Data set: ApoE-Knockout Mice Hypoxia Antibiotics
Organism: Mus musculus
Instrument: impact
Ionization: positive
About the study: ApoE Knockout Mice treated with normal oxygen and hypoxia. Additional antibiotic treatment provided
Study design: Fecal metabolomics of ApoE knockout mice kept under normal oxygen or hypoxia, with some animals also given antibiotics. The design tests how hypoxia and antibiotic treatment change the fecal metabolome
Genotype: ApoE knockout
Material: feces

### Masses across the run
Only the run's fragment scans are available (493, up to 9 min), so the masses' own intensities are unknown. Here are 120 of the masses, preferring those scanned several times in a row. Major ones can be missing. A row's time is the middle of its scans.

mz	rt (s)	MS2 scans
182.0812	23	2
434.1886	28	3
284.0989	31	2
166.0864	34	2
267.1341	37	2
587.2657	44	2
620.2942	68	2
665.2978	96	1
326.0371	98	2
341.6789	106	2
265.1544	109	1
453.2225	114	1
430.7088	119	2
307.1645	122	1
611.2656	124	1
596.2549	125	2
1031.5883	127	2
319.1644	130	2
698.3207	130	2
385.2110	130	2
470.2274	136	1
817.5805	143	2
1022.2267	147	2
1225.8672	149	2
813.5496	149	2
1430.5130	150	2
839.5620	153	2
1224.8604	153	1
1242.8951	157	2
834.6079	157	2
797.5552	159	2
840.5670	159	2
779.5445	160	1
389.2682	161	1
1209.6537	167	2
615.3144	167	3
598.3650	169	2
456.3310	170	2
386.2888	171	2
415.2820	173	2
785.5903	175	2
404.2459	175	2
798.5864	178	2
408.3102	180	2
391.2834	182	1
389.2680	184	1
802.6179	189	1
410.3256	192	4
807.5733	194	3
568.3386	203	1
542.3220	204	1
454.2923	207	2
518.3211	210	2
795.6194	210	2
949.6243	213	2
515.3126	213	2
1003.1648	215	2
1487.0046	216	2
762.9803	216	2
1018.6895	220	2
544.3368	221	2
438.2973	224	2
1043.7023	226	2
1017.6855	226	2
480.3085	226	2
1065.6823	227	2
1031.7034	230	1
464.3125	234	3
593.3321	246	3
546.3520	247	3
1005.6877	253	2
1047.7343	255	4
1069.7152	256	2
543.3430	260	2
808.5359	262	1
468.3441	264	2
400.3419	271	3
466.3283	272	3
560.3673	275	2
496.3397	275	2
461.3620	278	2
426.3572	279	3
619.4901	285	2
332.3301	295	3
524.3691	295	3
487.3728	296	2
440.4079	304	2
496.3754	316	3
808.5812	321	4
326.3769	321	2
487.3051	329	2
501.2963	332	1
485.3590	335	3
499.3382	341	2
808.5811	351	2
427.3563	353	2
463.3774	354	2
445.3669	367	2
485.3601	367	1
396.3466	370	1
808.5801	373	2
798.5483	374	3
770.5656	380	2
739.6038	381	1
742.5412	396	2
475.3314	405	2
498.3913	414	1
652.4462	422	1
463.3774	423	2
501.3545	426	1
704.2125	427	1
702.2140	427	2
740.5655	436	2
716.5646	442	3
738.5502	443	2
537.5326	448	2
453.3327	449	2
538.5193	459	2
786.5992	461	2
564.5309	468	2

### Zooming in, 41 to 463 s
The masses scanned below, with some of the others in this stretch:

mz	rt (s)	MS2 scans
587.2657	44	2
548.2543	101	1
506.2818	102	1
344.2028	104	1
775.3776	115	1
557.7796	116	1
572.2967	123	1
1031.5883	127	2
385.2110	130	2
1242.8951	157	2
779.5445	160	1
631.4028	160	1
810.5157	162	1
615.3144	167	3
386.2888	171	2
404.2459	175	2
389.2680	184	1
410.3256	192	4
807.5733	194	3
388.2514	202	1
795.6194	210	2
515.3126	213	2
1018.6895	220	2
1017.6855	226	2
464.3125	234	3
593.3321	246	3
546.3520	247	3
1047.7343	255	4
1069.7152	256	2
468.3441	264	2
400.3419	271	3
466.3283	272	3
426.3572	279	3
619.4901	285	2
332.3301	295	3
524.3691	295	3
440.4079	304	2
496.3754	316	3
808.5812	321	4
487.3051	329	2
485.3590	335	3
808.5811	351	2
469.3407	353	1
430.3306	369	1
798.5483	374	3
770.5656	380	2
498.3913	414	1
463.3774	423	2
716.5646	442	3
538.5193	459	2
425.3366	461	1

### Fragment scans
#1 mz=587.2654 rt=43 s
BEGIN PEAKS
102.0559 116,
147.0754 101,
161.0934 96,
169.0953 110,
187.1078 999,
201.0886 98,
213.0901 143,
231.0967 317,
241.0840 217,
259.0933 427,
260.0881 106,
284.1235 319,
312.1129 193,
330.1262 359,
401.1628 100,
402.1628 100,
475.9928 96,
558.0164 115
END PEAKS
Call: C24H39N6O11+; most likely C24H38N6O11 as [M+H]+. No structure assigned. Class: Polypeptides.
Structure candidates for C24H38N6O11 [M+H]+, most likely first:
CC(NC(=O)C1CCCN1C(=O)C(C)NC(=O)C(C)NC(=O)C(CCC(=O)O)NC(=O)C(N)CCC(=O)O)C(=O)O (in silico): 20%
none of these: 80%
Peaks:
m/z 147.0754 C5H11N2O3+
m/z 169.0953 C6H11N5O+•
m/z 187.1078 C8H15N2O3+
m/z 201.0886 C9H9N6+
m/z 213.0901 C14H13O2+
m/z 231.0967 C9H15N2O5+
m/z 260.0881 C9H14N3O6+
m/z 284.1235 C12H18N3O5+
m/z 401.1628 C11H25N6O10+ (loss of C13H14O)

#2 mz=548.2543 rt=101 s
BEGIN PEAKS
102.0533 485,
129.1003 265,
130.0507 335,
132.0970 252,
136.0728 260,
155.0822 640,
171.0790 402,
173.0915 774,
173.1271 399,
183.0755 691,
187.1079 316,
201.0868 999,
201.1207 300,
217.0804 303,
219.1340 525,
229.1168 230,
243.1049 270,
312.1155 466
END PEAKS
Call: C22H38N5O11+; most likely C22H37N5O11 as [M+H]+. No structure assigned. Class: Polypeptides. A better scan would help confirm this.
Peaks:
m/z 155.0822 C7H11N2O2+
m/z 171.0790 C10H9N3+•
m/z 173.0915 C7H13N2O3+
m/z 183.0755 C8H11N2O3+
m/z 187.1079 C8H15N2O3+
m/z 201.0868 C8H13N2O4+
m/z 217.0804 C6H11N5O4+•
m/z 219.1340 C9H19N2O4+
m/z 312.1155 C8H18N5O8+

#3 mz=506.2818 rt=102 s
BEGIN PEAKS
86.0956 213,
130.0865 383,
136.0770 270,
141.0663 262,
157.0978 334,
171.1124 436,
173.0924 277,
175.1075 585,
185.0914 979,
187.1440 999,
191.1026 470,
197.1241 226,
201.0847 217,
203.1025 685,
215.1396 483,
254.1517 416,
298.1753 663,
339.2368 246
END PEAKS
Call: Low-mass fragments fit 130.0865 C6H12NO2+, 86.0956 C5H12N+. Possible markers: 86.0956 (leucine or isoleucine immonium).

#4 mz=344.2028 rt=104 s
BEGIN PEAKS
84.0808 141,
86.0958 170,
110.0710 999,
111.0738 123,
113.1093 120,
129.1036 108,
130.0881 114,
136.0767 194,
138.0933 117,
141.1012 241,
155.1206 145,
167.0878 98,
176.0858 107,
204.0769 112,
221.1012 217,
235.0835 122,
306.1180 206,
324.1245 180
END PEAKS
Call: Low-mass fragments fit 110.0710 C5H8N3+, 86.0958 C5H12N+, 84.0808 C5H10N+. Possible markers: 110.0710 (histidine immonium), 86.0958 (leucine or isoleucine immonium).

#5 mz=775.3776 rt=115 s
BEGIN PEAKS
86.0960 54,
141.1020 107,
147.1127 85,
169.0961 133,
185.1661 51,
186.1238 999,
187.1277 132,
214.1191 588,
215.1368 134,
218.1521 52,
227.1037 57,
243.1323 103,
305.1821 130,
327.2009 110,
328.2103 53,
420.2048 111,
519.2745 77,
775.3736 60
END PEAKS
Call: Low-mass fragments fit 147.1127 C6H15N2O2+, 141.1020 C7H13N2O+, 86.0960 C5H12N+.

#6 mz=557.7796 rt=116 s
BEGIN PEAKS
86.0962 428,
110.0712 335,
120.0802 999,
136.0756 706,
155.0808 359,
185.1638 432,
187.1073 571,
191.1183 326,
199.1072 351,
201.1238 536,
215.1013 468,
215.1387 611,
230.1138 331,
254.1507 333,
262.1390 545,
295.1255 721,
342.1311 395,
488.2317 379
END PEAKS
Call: Low-mass fragments fit 136.0756 C8H10NO+, 120.0802 C8H10N+, 86.0962 C5H12N+. Possible markers: 136.0756 (tyrosine immonium), 120.0802 (phenylalanine immonium), 86.0962 (leucine or isoleucine immonium).

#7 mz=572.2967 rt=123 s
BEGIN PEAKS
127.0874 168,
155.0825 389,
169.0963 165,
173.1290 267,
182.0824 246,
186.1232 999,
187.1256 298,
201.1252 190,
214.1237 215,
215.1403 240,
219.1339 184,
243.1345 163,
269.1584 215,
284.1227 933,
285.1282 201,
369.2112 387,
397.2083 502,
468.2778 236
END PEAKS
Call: Not annotated.

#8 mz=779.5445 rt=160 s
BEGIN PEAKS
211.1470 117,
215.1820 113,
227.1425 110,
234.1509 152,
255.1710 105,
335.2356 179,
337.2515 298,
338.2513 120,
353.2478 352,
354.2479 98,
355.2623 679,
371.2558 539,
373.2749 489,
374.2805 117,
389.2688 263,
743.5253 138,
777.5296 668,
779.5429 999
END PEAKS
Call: Losses from the precursor: 2 H2O to 743.5253.

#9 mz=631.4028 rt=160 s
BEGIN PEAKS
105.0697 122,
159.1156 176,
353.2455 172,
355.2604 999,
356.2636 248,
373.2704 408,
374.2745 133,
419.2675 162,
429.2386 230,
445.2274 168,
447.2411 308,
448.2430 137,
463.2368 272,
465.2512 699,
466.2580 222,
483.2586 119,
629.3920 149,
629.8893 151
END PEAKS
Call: Low-mass fragments fit 105.0697 C8H9+.

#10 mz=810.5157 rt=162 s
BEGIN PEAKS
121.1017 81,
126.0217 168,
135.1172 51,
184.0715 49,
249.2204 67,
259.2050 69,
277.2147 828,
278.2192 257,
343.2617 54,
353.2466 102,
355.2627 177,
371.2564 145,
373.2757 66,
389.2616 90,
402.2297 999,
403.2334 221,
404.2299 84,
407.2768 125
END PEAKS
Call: Low-mass fragments fit 135.1172 C10H15+, 121.1017 C9H13+.

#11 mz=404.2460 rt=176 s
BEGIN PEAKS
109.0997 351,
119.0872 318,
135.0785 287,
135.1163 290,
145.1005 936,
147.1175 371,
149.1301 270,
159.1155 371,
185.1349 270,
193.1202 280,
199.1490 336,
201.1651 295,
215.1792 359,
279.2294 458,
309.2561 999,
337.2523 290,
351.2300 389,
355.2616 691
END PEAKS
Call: Composition C20H38NO5S+; not identified further. A better scan would help confirm this.

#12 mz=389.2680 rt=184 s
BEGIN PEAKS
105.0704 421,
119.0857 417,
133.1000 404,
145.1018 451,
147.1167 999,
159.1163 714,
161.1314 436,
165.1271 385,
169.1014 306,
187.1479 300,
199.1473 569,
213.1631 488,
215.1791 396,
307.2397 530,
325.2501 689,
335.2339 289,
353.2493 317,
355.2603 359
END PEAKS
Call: Tentatively 3,12-Diketocholanic acid, CC(CCC(=O)O)C1CCC2C3CCC4CC(=O)CCC4(C)C3CC(=O)C12C (C24H36O4, [M+H]+). Class: Steroids and steroid derivatives.
Structure candidates for C24H36O4 [M+H]+, most likely first:
3,12-Diketocholanic acid, CC(CCC(=O)O)C1CCC2C3CCC4CC(=O)CCC4(C)C3CC(=O)C12C: 65%
7,12-Dioxo-5beta-cholan-24-oic acid, CC(CCC(=O)O)C1CCC2C3C(=O)CC4CCCCC4(C)C3CC(=O)C12C: 3%
none of these: 32%
Peaks:
m/z 105.0704 C8H9+
m/z 119.0857 C9H11+
m/z 145.1018 C11H13+
m/z 147.1167 C11H15+
m/z 159.1163 C12H15+
m/z 161.1314 C12H17+
m/z 165.1271 C11H17O+
m/z 169.1014 C13H13+
m/z 187.1479 C14H19+
m/z 199.1473 C15H19+ (loss of C9H18O4)
m/z 213.1631 C16H21+ (loss of C8H16O4)
m/z 215.1791 C16H23+ (loss of C8H14O4)

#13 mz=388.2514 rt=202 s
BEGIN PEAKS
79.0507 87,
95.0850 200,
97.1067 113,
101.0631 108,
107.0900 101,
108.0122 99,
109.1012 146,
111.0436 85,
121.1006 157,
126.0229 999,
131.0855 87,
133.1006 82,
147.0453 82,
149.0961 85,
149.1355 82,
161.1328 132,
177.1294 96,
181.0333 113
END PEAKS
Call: Composition C20H38NO4S+; not identified further.

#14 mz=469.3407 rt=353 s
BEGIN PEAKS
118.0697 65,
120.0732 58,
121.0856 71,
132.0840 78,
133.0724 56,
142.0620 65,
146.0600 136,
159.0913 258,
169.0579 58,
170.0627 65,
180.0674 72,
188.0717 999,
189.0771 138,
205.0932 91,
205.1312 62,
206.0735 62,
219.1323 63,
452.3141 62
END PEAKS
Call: Composition C29H45N2O3+; not identified further. A better scan would help confirm this.

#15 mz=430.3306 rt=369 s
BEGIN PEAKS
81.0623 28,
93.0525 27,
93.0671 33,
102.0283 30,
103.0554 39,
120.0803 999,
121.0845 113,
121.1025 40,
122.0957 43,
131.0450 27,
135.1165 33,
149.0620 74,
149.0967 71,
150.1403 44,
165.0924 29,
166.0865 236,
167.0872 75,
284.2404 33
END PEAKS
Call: Composition C27H44NO3+; not identified further. A better scan would help confirm this.
Peaks:
m/z 120.0803 C8H10N+
m/z 122.0957 C8H12N+
m/z 149.0967 C10H13O+
m/z 166.0865 C9H12NO2+

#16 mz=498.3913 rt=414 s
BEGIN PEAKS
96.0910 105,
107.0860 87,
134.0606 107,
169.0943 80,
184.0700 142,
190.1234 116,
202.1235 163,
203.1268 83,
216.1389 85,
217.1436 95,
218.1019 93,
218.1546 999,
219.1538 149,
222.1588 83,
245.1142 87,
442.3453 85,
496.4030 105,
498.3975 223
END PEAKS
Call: Low-mass fragments fit 107.0860 C8H11+.

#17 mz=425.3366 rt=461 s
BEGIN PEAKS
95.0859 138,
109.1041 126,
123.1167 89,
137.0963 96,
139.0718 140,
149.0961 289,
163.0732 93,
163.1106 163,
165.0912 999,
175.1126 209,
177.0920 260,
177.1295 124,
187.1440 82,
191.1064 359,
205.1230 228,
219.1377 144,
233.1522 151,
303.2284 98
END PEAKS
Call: Formula candidates: C24H45N2O4+ 0.60. Top candidate: [M+H]+ of C24H44N2O4. Under C24H45N2O4+: assigned product ions: 303.2284 C15H31N2O4+, 233.1522 C15H21O2+, 219.1377 C14H19O2+, 205.1230 C13H17O2+, 191.1064 C12H15O2+, 187.1440 C9H19N2O2+, 165.0912 C10H13O2+, 163.1106 C11H15O+, 149.0961 C10H13O+, 139.0718 C3H11N2O4+, 137.0963 C9H13O+, 123.1167 C9H15+, 95.0859 C7H11+.

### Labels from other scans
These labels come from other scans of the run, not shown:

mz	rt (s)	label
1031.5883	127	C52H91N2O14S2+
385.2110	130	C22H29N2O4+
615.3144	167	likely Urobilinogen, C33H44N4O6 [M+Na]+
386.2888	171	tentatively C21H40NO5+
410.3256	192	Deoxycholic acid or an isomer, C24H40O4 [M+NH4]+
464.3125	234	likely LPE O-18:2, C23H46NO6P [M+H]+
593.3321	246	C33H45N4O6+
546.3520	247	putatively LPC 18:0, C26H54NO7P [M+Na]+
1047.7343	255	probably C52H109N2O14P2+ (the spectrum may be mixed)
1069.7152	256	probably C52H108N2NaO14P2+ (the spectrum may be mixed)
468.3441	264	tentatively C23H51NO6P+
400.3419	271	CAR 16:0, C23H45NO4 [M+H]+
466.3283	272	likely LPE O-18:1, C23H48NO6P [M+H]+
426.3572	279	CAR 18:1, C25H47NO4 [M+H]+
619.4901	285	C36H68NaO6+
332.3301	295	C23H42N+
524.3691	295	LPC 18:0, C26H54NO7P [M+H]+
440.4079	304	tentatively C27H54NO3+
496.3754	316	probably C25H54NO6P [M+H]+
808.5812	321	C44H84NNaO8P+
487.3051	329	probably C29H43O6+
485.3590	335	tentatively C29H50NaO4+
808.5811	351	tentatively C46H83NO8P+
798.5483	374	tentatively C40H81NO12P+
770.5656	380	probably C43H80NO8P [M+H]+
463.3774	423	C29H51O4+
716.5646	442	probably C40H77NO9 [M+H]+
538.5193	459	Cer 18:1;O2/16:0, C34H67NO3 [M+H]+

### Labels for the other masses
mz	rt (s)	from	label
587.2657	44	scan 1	probably C24H38N6O11 [M+H]+
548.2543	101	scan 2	probably C22H37N5O11 [M+H]+
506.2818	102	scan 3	no label
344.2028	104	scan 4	no label
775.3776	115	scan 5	no label
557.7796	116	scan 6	no label
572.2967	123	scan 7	no label
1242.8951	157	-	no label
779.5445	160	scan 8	no label
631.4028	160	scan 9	no label
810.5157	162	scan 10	no label
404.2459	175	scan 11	probably C20H38NO5S+
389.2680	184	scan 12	tentatively 3,12-Diketocholanic acid, C24H36O4 [M+H]+
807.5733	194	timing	probably [2M+Na]+ of the molecule that gives 410.3256 (Deoxycholic acid or an isomer)
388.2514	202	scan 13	probably C20H38NO4S+
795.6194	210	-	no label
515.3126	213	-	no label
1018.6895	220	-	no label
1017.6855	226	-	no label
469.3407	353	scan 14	probably C29H45N2O3+
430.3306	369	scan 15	probably C27H44NO3+
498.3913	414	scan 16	no label
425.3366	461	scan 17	no label

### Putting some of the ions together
- At 192 s, 2 masses probably come from one molecule, Deoxycholic acid or an isomer (C24H40O4): 410.3256 [M+NH4]+ and 807.5733 [2M+Na]+.